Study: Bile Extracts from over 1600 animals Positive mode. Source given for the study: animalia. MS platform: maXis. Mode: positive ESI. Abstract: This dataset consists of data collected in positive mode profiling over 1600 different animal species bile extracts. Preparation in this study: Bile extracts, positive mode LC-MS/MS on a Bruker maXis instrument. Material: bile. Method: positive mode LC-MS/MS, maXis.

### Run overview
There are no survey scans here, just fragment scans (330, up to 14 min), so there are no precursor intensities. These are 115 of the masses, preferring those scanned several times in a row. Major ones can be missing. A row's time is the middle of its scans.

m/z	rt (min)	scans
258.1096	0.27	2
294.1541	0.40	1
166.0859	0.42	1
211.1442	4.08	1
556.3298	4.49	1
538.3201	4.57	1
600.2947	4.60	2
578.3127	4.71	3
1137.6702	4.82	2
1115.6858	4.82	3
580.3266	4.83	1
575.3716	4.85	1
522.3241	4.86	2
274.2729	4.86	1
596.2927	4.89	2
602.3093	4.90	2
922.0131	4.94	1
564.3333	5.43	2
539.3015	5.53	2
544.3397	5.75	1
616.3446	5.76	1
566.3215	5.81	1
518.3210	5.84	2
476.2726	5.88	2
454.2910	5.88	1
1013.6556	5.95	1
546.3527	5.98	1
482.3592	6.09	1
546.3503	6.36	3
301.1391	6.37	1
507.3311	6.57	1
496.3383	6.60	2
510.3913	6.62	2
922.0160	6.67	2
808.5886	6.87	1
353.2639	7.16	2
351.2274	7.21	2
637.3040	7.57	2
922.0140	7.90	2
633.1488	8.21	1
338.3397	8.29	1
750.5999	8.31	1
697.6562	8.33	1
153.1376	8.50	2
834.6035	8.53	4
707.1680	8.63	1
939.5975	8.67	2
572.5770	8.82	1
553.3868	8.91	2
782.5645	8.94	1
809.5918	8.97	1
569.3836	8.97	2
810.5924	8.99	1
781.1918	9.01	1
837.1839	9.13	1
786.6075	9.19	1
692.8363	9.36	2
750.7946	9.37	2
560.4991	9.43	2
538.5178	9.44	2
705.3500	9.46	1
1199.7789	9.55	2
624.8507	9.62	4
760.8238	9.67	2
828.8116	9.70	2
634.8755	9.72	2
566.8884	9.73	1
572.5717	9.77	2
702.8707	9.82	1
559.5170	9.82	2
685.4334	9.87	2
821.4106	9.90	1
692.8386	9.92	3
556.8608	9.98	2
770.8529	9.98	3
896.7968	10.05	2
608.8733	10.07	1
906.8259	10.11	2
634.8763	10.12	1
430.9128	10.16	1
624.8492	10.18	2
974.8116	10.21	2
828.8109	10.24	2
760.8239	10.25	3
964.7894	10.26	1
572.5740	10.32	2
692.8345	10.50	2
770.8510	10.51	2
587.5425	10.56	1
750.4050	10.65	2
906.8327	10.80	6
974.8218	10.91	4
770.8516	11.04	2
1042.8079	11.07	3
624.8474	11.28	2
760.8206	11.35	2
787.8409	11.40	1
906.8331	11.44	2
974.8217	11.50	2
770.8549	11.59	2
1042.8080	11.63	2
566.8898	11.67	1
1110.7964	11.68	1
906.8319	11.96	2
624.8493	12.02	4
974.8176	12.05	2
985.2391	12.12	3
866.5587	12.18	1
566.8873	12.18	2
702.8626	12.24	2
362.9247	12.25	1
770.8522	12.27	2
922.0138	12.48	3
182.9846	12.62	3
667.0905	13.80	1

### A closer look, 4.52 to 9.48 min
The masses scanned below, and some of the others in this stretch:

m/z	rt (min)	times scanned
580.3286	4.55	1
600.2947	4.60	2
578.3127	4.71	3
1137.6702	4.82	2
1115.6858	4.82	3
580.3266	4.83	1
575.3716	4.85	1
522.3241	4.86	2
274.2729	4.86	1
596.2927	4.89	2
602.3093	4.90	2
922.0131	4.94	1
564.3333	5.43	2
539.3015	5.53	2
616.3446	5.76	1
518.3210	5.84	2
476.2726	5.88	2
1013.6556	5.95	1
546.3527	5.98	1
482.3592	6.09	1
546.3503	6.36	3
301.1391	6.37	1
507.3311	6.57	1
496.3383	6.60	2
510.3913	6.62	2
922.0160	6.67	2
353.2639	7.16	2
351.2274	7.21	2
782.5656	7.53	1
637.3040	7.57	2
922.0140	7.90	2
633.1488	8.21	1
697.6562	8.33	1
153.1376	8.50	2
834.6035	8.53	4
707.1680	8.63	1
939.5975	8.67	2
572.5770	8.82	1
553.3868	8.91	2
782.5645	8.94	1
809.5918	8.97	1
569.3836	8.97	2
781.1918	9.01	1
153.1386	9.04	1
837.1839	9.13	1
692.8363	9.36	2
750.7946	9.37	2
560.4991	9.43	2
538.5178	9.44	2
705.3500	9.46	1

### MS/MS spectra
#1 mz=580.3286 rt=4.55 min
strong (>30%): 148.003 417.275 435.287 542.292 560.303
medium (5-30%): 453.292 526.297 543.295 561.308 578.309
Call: Tentative composition C29H51NNaO7S+.

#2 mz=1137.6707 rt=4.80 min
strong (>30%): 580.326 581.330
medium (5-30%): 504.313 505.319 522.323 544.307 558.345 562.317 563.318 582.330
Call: Tentative composition C58H102N2NaO14S2+. Some main peaks are unassigned, so the spectrum may be mixed.

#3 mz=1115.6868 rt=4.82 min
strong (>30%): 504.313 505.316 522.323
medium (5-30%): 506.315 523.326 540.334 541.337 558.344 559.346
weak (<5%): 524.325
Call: Composition C58H103N2O14S2+; not identified further.

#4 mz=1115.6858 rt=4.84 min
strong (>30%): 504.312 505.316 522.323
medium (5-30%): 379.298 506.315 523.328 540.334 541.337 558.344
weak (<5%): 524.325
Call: Composition C58H103N2O14S2+; not identified further.

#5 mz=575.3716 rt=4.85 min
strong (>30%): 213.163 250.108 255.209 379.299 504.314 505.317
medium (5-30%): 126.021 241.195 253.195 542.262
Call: [M+NH4]+ of C29H51NO7S; a weak lead is CC(CCCC(C)C1CCC2C3C(O)CC4CC(O)CCC4(C)C3CC(O)C12C)C(=O)NCCS(=O)(=O)O or something close to it.
Annotated peaks: m/z 126.021 C2H8NO3S+ | m/z 213.163 C16H21+ | m/z 241.195 C18H25+ | m/z 253.195 C19H25+ | m/z 255.209 C19H27+ | m/z 504.314 C29H46NO4S+
Candidates for C29H51NO7S [M+NH4]+, with the chance of each: 15% CC(CCCC(C)C1CCC2C3C(O)CC4CC(O)CCC4(C)C3CC(O)C12C)C(=O)NCCS(=O)(=O)O | 5% CC(CCCC(C)C1C(O)CC2C3C(O)CC4CC(O)CCC4(C)C3CCC21C)C(=O)NCCS(=O)(=O)O (in silico) | 80% not listed

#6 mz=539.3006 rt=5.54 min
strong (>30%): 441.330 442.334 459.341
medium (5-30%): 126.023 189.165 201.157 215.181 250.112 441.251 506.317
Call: Tentative composition C27H48NaO7S+.
Annotated peaks: m/z 215.181 C13H27S+ | m/z 441.330 C27H46NaO3+ (loss of H2O4S) | m/z 459.341 C27H48NaO4+ (loss of SO3)

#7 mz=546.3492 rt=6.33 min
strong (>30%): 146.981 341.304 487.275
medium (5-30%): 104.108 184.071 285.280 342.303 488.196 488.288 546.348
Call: Likely the lipid LPC 18:0 (C26H54NO7P, [M+Na]+).
Annotated peaks: m/z 104.108 C5H14NO+ | m/z 146.981 C2H5NaO4P+ | m/z 285.280 C18H37O2+ | m/z 341.304 C21H41O3+ | m/z 487.275 C23H45NaO7P+ (loss of C3H9N) | m/z 546.348 C26H54NNaO7P+ (precursor)

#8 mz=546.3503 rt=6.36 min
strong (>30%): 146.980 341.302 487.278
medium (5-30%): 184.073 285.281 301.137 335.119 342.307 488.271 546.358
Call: Composition C26H54NNaO7P+; not identified further. This scan alone may not settle the call.
Annotated peaks: m/z 285.281 C18H37O2+ | m/z 341.302 C21H41O3+ | m/z 487.278 C23H45NaO7P+ (loss of C3H9N) | m/z 488.271 C22H44NNaO7P+ (loss of C4H10) | m/z 546.358 C26H54NNaO7P+ (precursor)

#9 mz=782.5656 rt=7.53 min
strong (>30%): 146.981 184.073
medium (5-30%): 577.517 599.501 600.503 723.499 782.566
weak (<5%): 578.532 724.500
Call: Composition C42H82NNaO8P+; not identified further. Class: Glycerophospholipids.
Annotated peaks: m/z 146.981 C2H5NaO4P+ | m/z 723.499 C39H73NaO8P+ (loss of C3H9N) | m/z 782.566 C42H82NNaO8P+ (precursor)

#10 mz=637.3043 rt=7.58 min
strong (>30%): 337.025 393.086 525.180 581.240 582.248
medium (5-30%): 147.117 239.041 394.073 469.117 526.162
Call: Tentative composition C33H51O8P2+.
Annotated peaks: m/z 147.117 C11H15+ | m/z 393.086 C15H23O8P2+ | m/z 469.117 C21H27O8P2+ (loss of C12H24) | m/z 525.180 C25H35O8P2+ (loss of C8H16) | m/z 581.240 C29H43O8P2+ (loss of C4H8)
Candidates for C33H50O8P2 [M+H]+, with the chance of each: 47% CC(C)(C)c1ccc(OP2(=O)OCC3(CO2)COP(=O)(Oc2ccc(C(C)(C)C)cc2C(C)(C)C)OC3)c(C(C)(C)C)c1 | 53% not listed

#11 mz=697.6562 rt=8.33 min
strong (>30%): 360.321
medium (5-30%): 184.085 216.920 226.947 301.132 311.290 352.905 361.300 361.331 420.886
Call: Composition C44H86N2NaO2+; not identified further.
Annotated peaks: m/z 360.321 C22H43NNaO+

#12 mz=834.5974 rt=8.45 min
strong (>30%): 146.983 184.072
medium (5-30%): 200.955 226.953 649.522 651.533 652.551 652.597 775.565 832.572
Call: Likely formula C48H84NO8P ([M+H]+, ion C48H85NO8P+).
Annotated peaks: m/z 146.983 C4H4O4P+ | m/z 184.072 C5H15NO4P+ | m/z 775.565 C46H80O7P+ (loss of C2H5NO)

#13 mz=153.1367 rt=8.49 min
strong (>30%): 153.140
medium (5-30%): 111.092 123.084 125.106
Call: Composition C9H17N2+; not identified further.
Annotated peaks: m/z 111.092 C6H11N2+ (loss of C3H6) | m/z 125.106 C7H13N2+ (loss of C2H4) | m/z 153.140 C9H17N2+ (precursor)

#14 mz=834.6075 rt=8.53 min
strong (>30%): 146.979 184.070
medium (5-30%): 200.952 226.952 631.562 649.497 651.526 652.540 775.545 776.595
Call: Composition C48H85NO8P+; not identified further. This scan alone may not settle the call.

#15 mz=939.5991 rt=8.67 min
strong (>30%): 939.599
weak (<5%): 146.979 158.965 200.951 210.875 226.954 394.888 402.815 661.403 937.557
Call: Tentative composition C51H88O13P+. This scan alone may not settle the call.

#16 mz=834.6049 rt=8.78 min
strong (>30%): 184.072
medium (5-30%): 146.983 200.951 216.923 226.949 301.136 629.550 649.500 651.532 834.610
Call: Likely formula C48H84NO8P ([M+H]+, ion C48H85NO8P+). This scan alone may not settle the call.
Annotated peaks: m/z 146.983 C4H4O4P+ | m/z 184.072 C5H15NO4P+ | m/z 629.550 C41H73O4+

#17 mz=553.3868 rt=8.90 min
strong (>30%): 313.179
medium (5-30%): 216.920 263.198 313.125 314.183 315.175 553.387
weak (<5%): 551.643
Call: Tentative composition C30H58NaO5S+.
Annotated peaks: m/z 313.179 C15H30NaO3S+ | m/z 553.387 C30H58NaO5S+ (precursor)
Candidates for C30H58O5S [M+Na]+, with the chance of each: 37% Didodecyl 3,3'-sulphinylbispropionate, CCCCCCCCCCCCOC(=O)CC[S+]([O-])CCC(=O)OCCCCCCCCCCCC | 63% not listed

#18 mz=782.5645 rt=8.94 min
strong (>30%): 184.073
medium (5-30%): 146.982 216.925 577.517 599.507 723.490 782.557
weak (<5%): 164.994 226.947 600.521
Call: Composition C42H82NNaO8P+; not identified further.
Annotated peaks: m/z 146.982 C2H5NaO4P+ | m/z 599.507 C39H67O4+ | m/z 723.490 C39H73NaO8P+ (loss of C3H9N) | m/z 782.557 C42H82NNaO8P+ (precursor)

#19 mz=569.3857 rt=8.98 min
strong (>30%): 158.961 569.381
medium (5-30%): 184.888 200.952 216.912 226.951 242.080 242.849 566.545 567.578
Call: Tentative composition C33H54NaO6+. This ion alone may not settle the call.

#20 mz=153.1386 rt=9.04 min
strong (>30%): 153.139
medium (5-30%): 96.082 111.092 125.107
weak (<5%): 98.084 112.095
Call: Composition C9H17N2+; not identified further. Class: Azepanes.
Annotated peaks: m/z 96.082 C6H10N+ (loss of C3H7N) | m/z 111.092 C6H11N2+ (loss of C3H6) | m/z 125.107 C7H13N2+ (loss of C2H4) | m/z 153.139 C9H17N2+ (precursor)

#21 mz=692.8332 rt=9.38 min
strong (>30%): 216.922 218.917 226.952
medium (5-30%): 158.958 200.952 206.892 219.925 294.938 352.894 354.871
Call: Reads as inorganic or metal-containing ion.

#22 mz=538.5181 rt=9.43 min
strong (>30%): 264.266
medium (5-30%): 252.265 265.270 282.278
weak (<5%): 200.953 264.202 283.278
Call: ceramide; Cer 18:1;O2/16:0; C34H67NO3; [M+H]+.
Annotated peaks: m/z 264.266 C18H34N+ | m/z 282.278 C18H36NO+

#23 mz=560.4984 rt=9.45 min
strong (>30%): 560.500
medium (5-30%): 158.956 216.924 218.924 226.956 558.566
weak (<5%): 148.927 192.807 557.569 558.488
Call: Elutes with scan 22, and the two masses fit one molecule, C34H67NO3, as [M+H]+ there and [M+Na]+ here. From this scan alone: Reads as inorganic or metal-containing ion. This scan alone may not settle the call.

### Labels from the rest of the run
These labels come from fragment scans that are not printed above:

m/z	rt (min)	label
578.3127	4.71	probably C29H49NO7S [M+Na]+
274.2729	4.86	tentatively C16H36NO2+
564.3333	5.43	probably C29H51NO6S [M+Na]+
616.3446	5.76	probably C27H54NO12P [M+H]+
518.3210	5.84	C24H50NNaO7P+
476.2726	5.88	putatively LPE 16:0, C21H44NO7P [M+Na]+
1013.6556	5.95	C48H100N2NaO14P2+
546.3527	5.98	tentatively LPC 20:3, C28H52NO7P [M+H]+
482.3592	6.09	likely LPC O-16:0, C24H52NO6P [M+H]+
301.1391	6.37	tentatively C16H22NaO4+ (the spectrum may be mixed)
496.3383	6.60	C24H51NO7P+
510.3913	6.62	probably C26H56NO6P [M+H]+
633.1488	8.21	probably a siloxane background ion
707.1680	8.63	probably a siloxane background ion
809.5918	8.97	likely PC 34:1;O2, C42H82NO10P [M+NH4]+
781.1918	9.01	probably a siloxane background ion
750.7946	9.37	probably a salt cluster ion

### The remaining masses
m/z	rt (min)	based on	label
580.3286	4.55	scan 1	tentatively C29H51NNaO7S+
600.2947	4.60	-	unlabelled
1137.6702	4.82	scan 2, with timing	probably [2M+Na]+ of the molecule that gives 575.3716 (C29H51NO7S)
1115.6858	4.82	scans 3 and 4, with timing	probably [2M+H]+ of the molecule that gives 575.3716 (C29H51NO7S)
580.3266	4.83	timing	probably [M+Na]+ of the molecule that gives 575.3716 (C29H51NO7S)
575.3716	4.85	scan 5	tentatively CC(CCCC(C)C1CCC2C3C(O)CC4CC(O)CCC4(C)C3CC(O)C12C)C(=O)NCCS(=O)(=O)O or an isomer, C29H51NO7S [M+NH4]+
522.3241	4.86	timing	probably [M+H-2H2O]+ of the molecule that gives 575.3716 (C29H51NO7S)
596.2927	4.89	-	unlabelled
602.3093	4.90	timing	probably [M+2Na-H]+ of the molecule that gives 575.3716 (C29H51NO7S)
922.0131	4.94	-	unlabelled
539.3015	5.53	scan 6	tentatively C27H48NaO7S+
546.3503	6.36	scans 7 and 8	likely LPC 18:0, C26H54NO7P [M+Na]+
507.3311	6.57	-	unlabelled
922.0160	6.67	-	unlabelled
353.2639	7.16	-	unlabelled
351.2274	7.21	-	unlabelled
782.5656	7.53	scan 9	C42H82NNaO8P+
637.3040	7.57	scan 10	tentatively C33H51O8P2+
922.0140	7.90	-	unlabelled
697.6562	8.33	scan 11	C44H86N2NaO2+
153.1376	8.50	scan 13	C9H17N2+
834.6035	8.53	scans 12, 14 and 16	probably C48H84NO8P [M+H]+
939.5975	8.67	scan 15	tentatively C51H88O13P+
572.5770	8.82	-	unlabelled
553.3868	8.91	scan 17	tentatively C30H58NaO5S+
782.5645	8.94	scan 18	C42H82NNaO8P+
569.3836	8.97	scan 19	tentatively C33H54NaO6+
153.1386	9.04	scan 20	C9H17N2+
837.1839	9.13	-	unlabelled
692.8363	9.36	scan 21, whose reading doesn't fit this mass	unlabelled
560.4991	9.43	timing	probably [M+Na]+ of the molecule that gives 538.5178 (Cer 18:1;O2/16:0)
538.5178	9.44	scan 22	Cer 18:1;O2/16:0, C34H67NO3 [M+H]+
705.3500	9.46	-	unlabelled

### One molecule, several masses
- At 4.85 min, 6 masses probably come from one molecule, tentatively CC(CCCC(C)C1CCC2C3C(O)CC4CC(O)CCC4(C)C3CC(O)C12C)C(=O)NCCS(=O)(=O)O or an isomer (C29H51NO7S): 575.3716 [M+NH4]+, 580.3266 [M+Na]+, 522.3241 [M+H-2H2O]+, 602.3093 [M+2Na-H]+, 1115.6858 [2M+H]+ and 1137.6702 [2M+Na]+.
- At 9.44 min, 2 masses probably come from one molecule, Cer 18:1;O2/16:0 (C34H67NO3): 538.5178 [M+H]+ and 560.4991 [M+Na]+.